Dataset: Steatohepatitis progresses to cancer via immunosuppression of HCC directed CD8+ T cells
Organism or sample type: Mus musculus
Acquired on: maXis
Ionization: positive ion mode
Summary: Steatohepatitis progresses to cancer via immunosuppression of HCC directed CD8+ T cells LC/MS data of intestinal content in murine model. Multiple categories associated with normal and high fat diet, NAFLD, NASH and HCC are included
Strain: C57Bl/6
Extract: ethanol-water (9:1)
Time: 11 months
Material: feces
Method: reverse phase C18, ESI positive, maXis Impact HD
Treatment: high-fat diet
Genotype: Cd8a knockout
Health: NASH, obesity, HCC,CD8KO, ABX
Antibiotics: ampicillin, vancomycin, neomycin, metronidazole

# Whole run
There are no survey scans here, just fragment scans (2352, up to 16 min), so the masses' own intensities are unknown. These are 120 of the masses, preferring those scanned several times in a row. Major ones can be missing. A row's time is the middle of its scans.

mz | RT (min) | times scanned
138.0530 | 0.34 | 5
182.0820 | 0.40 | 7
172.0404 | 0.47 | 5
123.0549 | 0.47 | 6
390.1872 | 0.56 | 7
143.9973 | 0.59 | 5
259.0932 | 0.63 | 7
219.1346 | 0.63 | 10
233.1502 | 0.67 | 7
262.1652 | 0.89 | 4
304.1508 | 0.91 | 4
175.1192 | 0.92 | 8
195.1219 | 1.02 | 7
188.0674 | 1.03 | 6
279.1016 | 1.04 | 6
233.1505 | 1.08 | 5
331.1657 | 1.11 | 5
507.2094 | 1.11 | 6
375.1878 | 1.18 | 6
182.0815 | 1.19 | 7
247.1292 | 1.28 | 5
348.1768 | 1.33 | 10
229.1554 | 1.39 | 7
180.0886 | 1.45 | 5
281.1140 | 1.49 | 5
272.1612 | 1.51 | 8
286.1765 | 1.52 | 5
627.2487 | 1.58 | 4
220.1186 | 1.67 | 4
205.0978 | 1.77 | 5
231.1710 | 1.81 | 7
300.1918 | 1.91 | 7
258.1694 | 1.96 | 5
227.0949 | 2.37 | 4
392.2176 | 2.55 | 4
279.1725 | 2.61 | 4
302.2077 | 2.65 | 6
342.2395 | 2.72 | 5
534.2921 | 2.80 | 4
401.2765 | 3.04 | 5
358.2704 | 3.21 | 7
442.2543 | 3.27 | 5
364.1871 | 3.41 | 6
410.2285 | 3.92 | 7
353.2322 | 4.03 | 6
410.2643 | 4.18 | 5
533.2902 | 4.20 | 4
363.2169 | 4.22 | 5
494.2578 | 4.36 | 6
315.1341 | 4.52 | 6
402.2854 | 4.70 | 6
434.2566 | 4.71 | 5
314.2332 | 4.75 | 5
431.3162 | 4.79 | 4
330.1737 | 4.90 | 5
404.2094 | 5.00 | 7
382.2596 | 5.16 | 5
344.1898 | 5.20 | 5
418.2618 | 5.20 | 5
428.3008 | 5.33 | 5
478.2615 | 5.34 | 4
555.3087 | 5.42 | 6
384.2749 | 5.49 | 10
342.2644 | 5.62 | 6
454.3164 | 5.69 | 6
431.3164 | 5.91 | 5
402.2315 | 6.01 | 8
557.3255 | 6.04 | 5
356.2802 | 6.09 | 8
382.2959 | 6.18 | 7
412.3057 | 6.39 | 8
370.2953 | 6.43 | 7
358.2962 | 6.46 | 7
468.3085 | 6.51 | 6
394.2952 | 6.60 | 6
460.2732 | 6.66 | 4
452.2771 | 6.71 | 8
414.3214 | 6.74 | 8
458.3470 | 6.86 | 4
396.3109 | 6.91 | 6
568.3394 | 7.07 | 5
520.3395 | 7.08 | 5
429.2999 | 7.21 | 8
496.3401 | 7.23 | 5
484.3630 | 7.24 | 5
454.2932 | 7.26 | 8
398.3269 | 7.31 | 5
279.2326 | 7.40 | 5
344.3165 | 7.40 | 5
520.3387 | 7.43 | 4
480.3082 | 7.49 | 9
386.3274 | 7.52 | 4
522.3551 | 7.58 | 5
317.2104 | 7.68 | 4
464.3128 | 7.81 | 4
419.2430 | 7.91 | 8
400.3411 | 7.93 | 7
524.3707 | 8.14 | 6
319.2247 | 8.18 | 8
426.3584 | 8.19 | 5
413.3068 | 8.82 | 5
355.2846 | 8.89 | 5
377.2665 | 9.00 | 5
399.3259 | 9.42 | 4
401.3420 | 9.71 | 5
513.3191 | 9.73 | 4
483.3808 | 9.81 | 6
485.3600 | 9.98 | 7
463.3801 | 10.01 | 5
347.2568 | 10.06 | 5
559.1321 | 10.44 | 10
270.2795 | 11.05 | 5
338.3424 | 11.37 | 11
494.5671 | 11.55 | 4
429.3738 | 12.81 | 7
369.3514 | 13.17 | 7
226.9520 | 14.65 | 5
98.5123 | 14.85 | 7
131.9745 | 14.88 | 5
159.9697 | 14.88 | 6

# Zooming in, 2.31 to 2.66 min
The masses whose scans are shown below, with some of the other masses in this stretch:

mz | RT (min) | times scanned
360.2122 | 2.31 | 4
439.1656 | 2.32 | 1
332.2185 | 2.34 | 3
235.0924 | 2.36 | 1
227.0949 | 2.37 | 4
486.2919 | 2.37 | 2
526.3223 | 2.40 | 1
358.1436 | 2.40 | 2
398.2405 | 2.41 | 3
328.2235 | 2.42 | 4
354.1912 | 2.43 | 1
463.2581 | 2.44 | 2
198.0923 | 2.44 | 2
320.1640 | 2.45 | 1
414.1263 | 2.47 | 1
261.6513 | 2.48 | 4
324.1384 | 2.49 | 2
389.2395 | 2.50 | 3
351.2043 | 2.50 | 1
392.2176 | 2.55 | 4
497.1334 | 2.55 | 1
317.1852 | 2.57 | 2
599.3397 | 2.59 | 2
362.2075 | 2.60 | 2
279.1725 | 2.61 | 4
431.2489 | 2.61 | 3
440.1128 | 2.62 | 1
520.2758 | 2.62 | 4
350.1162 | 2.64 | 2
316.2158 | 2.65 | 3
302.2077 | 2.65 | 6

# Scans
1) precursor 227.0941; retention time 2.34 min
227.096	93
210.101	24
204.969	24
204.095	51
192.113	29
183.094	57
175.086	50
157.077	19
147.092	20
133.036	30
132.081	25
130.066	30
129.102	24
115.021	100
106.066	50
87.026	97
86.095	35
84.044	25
Low-mass fragments fit 132.081 C9H10N+, 86.095 C5H12N+. Possible markers: 86.095 (leucine or isoleucine immonium).

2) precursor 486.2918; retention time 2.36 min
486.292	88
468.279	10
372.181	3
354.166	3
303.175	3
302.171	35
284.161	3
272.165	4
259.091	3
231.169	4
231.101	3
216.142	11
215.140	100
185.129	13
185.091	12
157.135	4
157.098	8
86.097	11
C22H40N5O7+; most likely C22H39N5O7 as [M+H]+. No structure assigned. (p = 0.97). Class: Polypeptides.
Possible structures for C22H39N5O7 [M+H]+ (probability):
- 0.09 CC(C)CC(N)C(=O)NC(C)C(=O)NC(CO)C(=O)N1CCCC1C(=O)NC(C(=O)O)C(C)C (in silico)
- 0.03 CC(C)CC(NC(=O)C(C)N)C(=O)NC(CO)C(=O)N1CCCC1C(=O)NC(C(=O)O)C(C)C (in silico)
- 0.88 something else

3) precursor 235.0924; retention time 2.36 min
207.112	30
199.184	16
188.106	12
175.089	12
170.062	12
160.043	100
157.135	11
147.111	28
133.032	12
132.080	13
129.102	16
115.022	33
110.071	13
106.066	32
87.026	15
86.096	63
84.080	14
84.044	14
Low-mass fragments fit 147.111 C6H15N2O2+, 106.066 C7H8N+, 84.080 C5H10N+.

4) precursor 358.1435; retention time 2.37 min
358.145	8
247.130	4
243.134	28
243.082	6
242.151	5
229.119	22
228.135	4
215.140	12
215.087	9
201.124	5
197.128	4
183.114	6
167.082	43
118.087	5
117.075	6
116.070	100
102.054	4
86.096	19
C15H24N3O5S+; most likely C15H23N3O5S as [M+H]+. No structure assigned. (p = 0.89).
Possible structures (probability):
- 0.21 CSCCC(NC(=O)C1CCC(=O)N1)C(=O)N1CCCC1C(=O)O as [M+H]+ (in silico)
- 0.05 Glu-Met-Pro, CSCCC(NC(=O)C(N)CCC(=O)O)C(=O)N1CCCC1C(=O)O as [M+H-H2O]+
- 0.74 something else

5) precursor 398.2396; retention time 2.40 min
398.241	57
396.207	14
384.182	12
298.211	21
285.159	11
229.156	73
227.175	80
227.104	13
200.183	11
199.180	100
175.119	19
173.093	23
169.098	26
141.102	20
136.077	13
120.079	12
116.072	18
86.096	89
Low-mass fragments fit 116.072 C5H10NO2+, 86.096 C5H12N+. Possible markers: 86.096 (leucine or isoleucine immonium).

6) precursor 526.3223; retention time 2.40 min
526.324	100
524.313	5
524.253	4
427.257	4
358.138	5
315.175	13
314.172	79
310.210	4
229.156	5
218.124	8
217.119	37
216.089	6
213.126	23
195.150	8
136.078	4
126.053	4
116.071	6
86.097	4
C25H44N5O7+; most likely C25H43N5O7 as [M+H]+. No structure assigned. (p = 0.95).
Possible structures for C25H43N5O7 [M+H]+ (probability):
- 0.10 CCC(C)C(NC(=O)C(N)C(C)C)C(=O)N1CCCC1C(=O)N1CCCC1C(=O)NC(C(=O)O)C(C)O (in silico)
- 0.07 CC(C)CC(NC(=O)C(N)C(C)C)C(=O)N1CCCC1C(=O)N1CCCC1C(=O)NC(C(=O)O)C(C)O (in silico)
- 0.83 something else

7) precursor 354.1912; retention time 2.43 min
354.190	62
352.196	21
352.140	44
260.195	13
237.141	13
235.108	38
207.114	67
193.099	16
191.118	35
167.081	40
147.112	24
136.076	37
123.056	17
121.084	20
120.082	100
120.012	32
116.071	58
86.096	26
Low-mass fragments fit 116.071 C5H10NO2+, 86.096 C5H12N+. Possible markers: 86.096 (leucine or isoleucine immonium).

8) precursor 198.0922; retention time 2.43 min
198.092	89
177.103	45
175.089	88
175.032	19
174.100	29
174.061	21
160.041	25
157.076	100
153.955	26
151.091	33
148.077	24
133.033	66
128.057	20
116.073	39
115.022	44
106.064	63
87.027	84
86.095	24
Low-mass fragments fit 86.095 C5H12N+. Possible markers: 86.095 (leucine or isoleucine immonium).

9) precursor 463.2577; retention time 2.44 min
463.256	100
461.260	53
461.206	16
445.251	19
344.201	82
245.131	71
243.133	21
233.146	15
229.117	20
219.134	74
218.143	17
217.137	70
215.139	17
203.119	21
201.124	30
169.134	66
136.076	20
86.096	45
C20H39N4O6S+; most likely C20H38N4O6S as [M+H]+. No structure assigned. (p = 0.96)

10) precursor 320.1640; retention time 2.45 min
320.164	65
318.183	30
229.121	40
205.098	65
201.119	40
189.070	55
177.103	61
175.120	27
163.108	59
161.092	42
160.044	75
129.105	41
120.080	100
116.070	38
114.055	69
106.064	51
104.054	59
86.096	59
Tentative composition C13H26N3O4S+. The call may need more than this one scan. (p = 0.63).
Possible structures for C13H25N3O4S [M+H]+ (probability):
- 0.06 Met-Leu-Gly, CSCCC(N)C(=O)NC(CC(C)C)C(=O)NCC(=O)O
- 0.04 Met-Ile-Gly, CCC(C)C(NC(=O)C(N)CCSC)C(=O)NCC(=O)O
- 0.90 something else

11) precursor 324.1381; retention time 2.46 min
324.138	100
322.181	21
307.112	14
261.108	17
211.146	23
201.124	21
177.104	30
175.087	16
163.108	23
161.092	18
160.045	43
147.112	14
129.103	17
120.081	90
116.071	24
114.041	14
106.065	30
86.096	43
Losses from the precursor: NH3 to 307.112. Tentatively CC1(C)SC(CNC(=O)C(N)c2ccccc2)NC1C(=O)O (C15H21N3O3S, [M+H]+). (p = 0.52).
Possible structures for C15H21N3O3S [M+H]+ (probability):
- 0.52 CC1(C)SC(CNC(=O)C(N)c2ccccc2)NC1C(=O)O
- 0.48 something else

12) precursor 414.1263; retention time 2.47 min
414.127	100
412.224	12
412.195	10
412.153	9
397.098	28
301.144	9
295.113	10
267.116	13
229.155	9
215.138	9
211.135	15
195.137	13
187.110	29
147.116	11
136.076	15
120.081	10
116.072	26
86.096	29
Losses from the precursor: NH3 to 397.098. Low-mass fragments fit 120.081 C8H10N+, 116.072 C5H10NO2+, 86.096 C5H12N+. Possible markers: 120.081 (phenylalanine immonium), 86.096 (leucine or isoleucine immonium). Tentative formulas, best first: C18H21N3NaO7+ 0.14.

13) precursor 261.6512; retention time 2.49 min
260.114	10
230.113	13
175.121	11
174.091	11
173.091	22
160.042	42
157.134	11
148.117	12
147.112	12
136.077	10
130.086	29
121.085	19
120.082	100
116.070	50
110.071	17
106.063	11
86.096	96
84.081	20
Unassigned.

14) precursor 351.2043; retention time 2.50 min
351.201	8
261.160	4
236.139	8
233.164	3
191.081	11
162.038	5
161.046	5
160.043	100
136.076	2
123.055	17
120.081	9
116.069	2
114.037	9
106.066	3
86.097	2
Tentative composition C17H27N4O4+. This scan alone may not settle the call. Some main peaks are unassigned, so the spectrum may be mixed.

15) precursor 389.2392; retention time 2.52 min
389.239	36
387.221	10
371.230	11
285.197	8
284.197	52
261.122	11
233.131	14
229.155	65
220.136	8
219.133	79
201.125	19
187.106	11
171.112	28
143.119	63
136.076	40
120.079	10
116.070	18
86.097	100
C17H33N4O6+; most likely C17H32N4O6 as [M+H]+. No structure assigned. (p = 0.97)

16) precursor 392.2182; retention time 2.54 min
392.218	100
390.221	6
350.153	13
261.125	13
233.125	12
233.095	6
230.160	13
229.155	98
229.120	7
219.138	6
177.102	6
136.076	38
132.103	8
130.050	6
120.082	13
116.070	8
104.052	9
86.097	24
Tentatively Tyr-Pro-Ile, CCC(C)C(NC(=O)C1CCCN1C(=O)C(N)Cc1ccc(O)cc1)C(=O)O or a related isomer (C20H29N3O5, [M+H]+). (p = 0.51).
Possible structures for C20H29N3O5 [M+H]+ (probability):
- 0.07 Tyr-Pro-Ile, CCC(C)C(NC(=O)C1CCCN1C(=O)C(N)Cc1ccc(O)cc1)C(=O)O
- 0.04 Tyr-Pro-Leu, CC(C)CC(NC(=O)C1CCCN1C(=O)C(N)Cc1ccc(O)cc1)C(=O)O
- 0.89 something else

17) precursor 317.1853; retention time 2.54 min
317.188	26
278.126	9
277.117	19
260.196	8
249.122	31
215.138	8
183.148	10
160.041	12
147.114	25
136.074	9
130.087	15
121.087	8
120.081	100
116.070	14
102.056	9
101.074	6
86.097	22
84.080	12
Losses from the precursor: C5H8 to 249.122. Tentative composition C13H25N4O5+. The call may need more than this one scan. (p = 0.55).
Possible structures for C13H24N4O5 [M+H]+ (probability):
- 0.30 Gln-Ala-Val, CC(NC(=O)C(N)CCC(N)=O)C(=O)NC(C(=O)O)C(C)C
- 0.70 something else

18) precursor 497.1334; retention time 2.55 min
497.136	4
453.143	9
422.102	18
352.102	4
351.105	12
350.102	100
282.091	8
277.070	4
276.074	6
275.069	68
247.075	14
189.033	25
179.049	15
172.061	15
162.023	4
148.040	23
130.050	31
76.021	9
Losses from the precursor: C2H5NO2 to 422.102. C20H25N4O9S+; most likely C20H24N4O9S as [M+H]+. No structure assigned. (p = 0.81)

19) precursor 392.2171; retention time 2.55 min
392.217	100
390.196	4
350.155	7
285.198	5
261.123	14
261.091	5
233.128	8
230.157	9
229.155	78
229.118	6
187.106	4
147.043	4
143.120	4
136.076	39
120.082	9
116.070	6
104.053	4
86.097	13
Tentatively Tyr-Pro-Ile, CCC(C)C(NC(=O)C1CCCN1C(=O)C(N)Cc1ccc(O)cc1)C(=O)O or a related isomer (C20H29N3O5, [M+H]+). (p = 0.51).
Possible structures for C20H29N3O5 [M+H]+ (probability):
- 0.07 Tyr-Pro-Ile, CCC(C)C(NC(=O)C1CCCN1C(=O)C(N)Cc1ccc(O)cc1)C(=O)O
- 0.04 Tyr-Pro-Leu, CC(C)CC(NC(=O)C1CCCN1C(=O)C(N)Cc1ccc(O)cc1)C(=O)O
- 0.89 something else

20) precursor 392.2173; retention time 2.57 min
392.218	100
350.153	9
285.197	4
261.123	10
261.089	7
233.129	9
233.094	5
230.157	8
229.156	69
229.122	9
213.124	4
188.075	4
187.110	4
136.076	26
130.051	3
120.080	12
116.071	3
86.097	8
Tentatively Tyr-Ile-Pro, CCC(C)C(NC(=O)C(N)Cc1ccc(O)cc1)C(=O)N1CCCC1C(=O)O or a related isomer (C20H29N3O5, [M+H]+). (p = 0.50).
Possible structures for C20H29N3O5 [M+H]+ (probability):
- 0.07 Tyr-Ile-Pro, CCC(C)C(NC(=O)C(N)Cc1ccc(O)cc1)C(=O)N1CCCC1C(=O)O
- 0.07 Tyr-Leu-Pro, CC(C)CC(NC(=O)C(N)Cc1ccc(O)cc1)C(=O)N1CCCC1C(=O)O
- 0.03 Tyr-Pro-Ile, CCC(C)C(NC(=O)C1CCCN1C(=O)C(N)Cc1ccc(O)cc1)C(=O)O
- 0.83 something else

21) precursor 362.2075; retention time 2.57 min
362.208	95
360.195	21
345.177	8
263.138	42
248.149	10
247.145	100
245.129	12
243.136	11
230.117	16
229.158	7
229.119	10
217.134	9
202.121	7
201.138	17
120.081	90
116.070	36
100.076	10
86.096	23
Tentatively Val-Phe-Pro, CC(C)C(N)C(=O)NC(Cc1ccccc1)C(=O)N1CCCC1C(=O)O or a related isomer (C19H27N3O4, [M+H]+). (p = 0.51)

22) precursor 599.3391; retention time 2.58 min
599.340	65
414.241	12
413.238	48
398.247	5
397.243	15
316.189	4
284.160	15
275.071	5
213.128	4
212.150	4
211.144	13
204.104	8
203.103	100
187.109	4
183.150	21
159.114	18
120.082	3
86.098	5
C27H47N6O9+; most likely C27H46N6O9 as [M+H]+. No structure assigned. (p = 0.97)

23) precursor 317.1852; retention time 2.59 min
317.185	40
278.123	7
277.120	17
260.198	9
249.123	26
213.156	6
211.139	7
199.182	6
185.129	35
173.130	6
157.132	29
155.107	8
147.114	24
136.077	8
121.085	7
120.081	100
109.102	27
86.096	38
Losses from the precursor: C5H8 to 249.123. Low-mass fragments fit 120.081 C8H10N+, 109.102 C8H13+, 86.096 C5H12N+. Possible markers: 120.081 (phenylalanine immonium), 86.096 (leucine or isoleucine immonium). Tentative formulas, best first: C18H25N2O3+ 0.41.

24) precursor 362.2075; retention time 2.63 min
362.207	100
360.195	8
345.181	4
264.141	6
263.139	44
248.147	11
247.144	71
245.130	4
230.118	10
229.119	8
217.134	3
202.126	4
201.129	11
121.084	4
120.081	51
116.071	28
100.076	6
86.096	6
Tentatively Val-Phe-Pro, CC(C)C(N)C(=O)NC(Cc1ccccc1)C(=O)N1CCCC1C(=O)O or a related isomer (C19H27N3O4, [M+H]+). (p = 0.51)

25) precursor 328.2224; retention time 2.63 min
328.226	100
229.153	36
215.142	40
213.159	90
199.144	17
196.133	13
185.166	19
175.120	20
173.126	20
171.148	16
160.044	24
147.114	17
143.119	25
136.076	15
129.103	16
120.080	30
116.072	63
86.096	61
C16H30N3O4+; most likely C16H29N3O4 as [M+H]+. No structure assigned. (p = 0.98).
Possible structures for C16H29N3O4 [M+H]+ (probability):
- 0.06 Ile-Val-Pro, CCC(C)C(N)C(=O)NC(C(=O)N1CCCC1C(=O)O)C(C)C
- 0.04 Leu-Val-Pro, CC(C)CC(N)C(=O)NC(C(=O)N1CCCC1C(=O)O)C(C)C
- 0.90 something else

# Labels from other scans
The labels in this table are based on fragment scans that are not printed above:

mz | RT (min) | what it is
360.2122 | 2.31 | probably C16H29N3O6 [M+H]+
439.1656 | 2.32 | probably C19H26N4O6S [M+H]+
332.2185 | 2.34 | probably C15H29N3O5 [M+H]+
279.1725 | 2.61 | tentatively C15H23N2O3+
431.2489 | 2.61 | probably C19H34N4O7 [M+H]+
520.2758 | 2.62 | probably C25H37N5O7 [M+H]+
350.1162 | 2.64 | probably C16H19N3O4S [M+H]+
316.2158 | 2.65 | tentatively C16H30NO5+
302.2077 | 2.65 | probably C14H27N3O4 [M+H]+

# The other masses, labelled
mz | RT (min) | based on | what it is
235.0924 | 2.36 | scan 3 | unassigned
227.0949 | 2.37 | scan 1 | unassigned
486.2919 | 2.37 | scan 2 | probably C22H39N5O7 [M+H]+
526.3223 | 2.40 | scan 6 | probably C25H43N5O7 [M+H]+
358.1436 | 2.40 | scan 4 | probably C15H23N3O5S [M+H]+
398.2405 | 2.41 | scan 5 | unassigned
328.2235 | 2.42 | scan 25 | probably C16H29N3O4 [M+H]+
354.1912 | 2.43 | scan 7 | unassigned
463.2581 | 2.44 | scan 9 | probably C20H38N4O6S [M+H]+
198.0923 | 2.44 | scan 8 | unassigned
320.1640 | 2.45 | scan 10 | tentatively C13H26N3O4S+
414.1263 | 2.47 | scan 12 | unassigned
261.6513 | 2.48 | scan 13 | unassigned
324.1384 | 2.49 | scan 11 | tentatively CC1(C)SC(CNC(=O)C(N)c2ccccc2)NC1C(=O)O, C15H21N3O3S [M+H]+
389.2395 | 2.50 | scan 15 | probably C17H32N4O6 [M+H]+
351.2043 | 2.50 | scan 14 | tentatively C17H27N4O4+ (the spectrum may be mixed)
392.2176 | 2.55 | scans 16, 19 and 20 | tentatively Tyr-Pro-Ile or an isomer, C20H29N3O5 [M+H]+
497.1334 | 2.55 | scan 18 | probably C20H24N4O9S [M+H]+
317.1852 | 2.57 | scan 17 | tentatively C13H25N4O5+
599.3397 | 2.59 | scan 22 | probably C27H46N6O9 [M+H]+
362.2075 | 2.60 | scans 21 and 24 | tentatively Val-Phe-Pro or an isomer, C19H27N3O4 [M+H]+
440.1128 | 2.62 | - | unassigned